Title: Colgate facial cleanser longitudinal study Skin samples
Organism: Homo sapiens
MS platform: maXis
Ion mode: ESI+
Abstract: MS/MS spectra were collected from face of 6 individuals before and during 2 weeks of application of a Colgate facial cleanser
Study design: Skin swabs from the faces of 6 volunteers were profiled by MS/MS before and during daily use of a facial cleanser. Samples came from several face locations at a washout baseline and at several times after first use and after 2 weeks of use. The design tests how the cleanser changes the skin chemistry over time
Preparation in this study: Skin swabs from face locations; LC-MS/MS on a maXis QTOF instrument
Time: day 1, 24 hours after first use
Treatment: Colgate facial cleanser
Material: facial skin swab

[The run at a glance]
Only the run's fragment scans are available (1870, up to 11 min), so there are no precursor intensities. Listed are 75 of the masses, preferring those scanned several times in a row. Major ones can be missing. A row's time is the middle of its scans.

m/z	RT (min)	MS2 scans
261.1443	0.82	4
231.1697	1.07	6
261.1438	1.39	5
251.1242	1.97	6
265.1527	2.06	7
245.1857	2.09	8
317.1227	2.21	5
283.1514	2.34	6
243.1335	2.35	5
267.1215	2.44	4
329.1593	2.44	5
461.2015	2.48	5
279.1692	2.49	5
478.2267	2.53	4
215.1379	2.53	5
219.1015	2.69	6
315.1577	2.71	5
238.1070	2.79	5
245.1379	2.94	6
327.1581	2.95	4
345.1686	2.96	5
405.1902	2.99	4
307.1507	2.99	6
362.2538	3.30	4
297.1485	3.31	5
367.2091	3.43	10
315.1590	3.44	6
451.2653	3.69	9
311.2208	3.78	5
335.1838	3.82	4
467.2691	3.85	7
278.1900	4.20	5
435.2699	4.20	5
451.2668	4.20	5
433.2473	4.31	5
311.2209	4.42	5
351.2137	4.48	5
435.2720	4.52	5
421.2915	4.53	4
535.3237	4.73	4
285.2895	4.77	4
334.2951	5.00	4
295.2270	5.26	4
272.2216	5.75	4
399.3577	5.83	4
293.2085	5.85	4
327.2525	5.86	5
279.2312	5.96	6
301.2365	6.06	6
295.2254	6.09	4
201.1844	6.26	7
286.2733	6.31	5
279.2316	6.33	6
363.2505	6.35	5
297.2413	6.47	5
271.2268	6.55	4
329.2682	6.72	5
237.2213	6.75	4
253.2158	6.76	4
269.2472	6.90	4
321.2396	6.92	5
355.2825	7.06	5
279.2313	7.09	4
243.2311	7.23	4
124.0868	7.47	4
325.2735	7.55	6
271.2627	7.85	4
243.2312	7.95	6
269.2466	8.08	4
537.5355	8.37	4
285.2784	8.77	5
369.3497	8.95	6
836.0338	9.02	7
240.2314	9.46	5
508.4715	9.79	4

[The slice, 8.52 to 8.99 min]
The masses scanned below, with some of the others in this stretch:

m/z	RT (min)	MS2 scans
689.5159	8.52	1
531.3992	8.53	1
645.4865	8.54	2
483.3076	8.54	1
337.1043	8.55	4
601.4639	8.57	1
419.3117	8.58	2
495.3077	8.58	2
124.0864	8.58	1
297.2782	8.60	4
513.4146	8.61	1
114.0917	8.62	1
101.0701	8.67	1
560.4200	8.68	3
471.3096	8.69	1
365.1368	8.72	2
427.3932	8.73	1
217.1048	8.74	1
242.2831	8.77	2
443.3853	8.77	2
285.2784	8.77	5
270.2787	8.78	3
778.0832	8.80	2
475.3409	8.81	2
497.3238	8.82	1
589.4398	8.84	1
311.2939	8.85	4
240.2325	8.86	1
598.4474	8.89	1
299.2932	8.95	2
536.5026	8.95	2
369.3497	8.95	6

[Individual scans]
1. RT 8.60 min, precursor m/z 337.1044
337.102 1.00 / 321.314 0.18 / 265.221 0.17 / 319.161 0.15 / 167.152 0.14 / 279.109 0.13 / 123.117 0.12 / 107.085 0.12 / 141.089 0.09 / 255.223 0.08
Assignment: Best ion formula, uncertain: C18H18NaO5+. This scan alone may not settle the call.

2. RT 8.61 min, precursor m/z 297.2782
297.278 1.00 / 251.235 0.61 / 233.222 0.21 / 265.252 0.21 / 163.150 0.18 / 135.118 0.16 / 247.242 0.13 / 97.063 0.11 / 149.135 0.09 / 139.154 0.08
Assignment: The ion is C19H37O2+.

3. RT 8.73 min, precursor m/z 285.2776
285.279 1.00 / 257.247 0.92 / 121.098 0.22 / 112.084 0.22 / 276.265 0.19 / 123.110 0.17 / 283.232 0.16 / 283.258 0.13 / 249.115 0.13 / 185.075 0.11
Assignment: A weak lead: FA 16:0 ethyl ester, C18H36O2, [M+H]+.

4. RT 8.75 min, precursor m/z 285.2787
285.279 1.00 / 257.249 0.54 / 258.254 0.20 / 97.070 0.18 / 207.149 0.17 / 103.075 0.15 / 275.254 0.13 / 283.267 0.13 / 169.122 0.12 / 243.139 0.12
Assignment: [M+H]+ of C18H36O2; a weak lead is ethyl hexadecanoate, CCCCCCCCCCCCCCCC(=O)OCC or something close to it.

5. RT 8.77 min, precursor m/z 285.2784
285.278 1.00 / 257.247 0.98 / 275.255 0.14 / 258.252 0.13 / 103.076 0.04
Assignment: [M+H]+ of C18H36O2; probably ethyl hexadecanoate, CCCCCCCCCCCCCCCC(=O)OCC or a near isomer. Likely class: Fatty Acyls.
Assigned peaks: 103.076 = C5H11O2+; 257.247 = C16H33O2+ (C2H4 lost); 285.278 = C18H37O2+ (precursor)

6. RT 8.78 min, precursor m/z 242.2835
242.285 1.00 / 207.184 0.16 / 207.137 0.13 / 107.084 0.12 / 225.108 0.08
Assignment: The ion is C16H36N+. This scan alone may not settle the call.

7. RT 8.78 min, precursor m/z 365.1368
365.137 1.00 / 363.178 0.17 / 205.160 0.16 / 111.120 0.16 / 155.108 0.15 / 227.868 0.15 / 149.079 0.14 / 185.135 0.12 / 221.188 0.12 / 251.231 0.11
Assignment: Best ion formula, uncertain: C20H22NaO5+. This ion alone may not settle the call.

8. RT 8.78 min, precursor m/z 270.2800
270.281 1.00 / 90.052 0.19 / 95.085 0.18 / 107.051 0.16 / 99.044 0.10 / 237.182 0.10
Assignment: Best ion formula, uncertain: C17H36NO+. This scan alone may not settle the call.

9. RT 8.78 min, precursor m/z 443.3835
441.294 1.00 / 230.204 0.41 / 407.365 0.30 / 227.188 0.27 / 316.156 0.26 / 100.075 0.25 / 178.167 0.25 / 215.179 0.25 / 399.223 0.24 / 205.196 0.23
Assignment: The ion is C30H51O2+. This scan alone may not settle the call. Much of the strong signal is not assigned to this ion.

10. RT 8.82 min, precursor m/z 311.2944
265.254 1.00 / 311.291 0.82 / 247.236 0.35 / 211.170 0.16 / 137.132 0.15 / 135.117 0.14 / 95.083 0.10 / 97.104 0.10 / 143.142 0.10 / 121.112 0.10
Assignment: Mass differences fit C2H6O to 265.254. No formula scored well. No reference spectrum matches.

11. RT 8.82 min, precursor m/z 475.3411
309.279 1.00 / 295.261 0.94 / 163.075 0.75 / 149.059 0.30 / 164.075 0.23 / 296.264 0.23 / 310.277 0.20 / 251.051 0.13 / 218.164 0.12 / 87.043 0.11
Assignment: [M+H]+ of C29H46O5; a weak lead is 2-[2-[(Z)-octadec-9-enoyl]oxyethoxy]ethyl benzoate, CCCCCCCCC=CCCCCCCCC(=O)OCCOCCOC(=O)c1ccccc1 or something close to it.
Assigned peaks: 87.043 = C4H7O2+; 149.059 = C9H9O2+; 163.075 = C10H11O2+; 295.261 = C19H35O2+; 309.279 = C20H37O2+

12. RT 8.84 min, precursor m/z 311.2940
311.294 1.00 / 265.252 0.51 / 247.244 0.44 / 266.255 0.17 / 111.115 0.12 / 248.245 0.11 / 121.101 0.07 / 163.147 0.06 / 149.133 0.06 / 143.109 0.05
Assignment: C20H39O2+; most likely C20H38O2 as [M+H]+. No structure assigned.

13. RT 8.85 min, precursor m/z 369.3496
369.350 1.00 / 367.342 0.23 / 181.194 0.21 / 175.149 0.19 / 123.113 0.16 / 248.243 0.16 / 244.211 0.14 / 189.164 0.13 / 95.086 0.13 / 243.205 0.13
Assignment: Best ion formula, uncertain: C27H45+. This scan alone may not settle the call.

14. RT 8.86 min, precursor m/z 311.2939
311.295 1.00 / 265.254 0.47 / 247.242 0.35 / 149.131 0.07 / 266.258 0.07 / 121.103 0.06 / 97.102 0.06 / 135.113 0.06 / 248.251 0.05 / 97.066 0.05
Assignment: A weak lead: FA 18:1 ethyl ester, C20H38O2, [M+H]+.
Assigned peaks: 97.066 = C6H9O+; 97.102 = C7H13+; 149.131 = C11H17+; 247.242 = C18H31+; 265.254 = C18H33O+ (C2H6O lost); 311.295 = C20H39O2+ (precursor)

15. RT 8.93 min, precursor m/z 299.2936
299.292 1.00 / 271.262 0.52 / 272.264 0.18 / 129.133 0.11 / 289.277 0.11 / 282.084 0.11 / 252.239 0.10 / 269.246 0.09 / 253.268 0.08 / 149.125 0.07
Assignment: A weak lead: FA 17:0 ethyl ester, C19H38O2, [M+H]+.

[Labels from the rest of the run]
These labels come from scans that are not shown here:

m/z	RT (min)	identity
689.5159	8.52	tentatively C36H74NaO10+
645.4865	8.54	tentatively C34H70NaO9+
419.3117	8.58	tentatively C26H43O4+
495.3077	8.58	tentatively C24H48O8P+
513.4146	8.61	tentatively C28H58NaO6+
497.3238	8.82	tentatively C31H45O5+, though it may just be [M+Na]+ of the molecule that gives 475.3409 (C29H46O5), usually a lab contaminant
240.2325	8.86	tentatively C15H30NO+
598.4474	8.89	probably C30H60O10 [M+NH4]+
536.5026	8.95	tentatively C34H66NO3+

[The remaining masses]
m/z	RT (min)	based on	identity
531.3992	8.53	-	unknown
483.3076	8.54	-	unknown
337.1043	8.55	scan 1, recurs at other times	tentatively C18H18NaO5+ (perhaps background, or a peak's tail)
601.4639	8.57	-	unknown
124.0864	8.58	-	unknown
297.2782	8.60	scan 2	probably C19H37O2+
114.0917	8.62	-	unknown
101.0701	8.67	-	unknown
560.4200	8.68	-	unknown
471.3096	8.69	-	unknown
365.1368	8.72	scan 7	tentatively C20H22NaO5+
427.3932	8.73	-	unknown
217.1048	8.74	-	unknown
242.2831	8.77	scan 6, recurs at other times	probably C16H36N+ (perhaps background, or a peak's tail)
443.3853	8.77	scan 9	probably C30H51O2+ (the spectrum may be mixed)
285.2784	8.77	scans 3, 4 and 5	likely ethyl hexadecanoate or an isomer, C18H36O2 [M+H]+
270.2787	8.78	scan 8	tentatively C17H36NO+
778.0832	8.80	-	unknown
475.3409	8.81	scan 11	tentatively 2-[2-[(Z)-octadec-9-enoyl]oxyethoxy]ethyl benzoate or an isomer, C29H46O5 [M+H]+, usually a lab contaminant
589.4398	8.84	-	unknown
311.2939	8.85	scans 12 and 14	tentatively FA 18:1 ethyl ester, C20H38O2 [M+H]+
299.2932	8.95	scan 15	tentatively FA 17:0 ethyl ester, C19H38O2 [M+H]+
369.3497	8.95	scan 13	tentatively C27H45+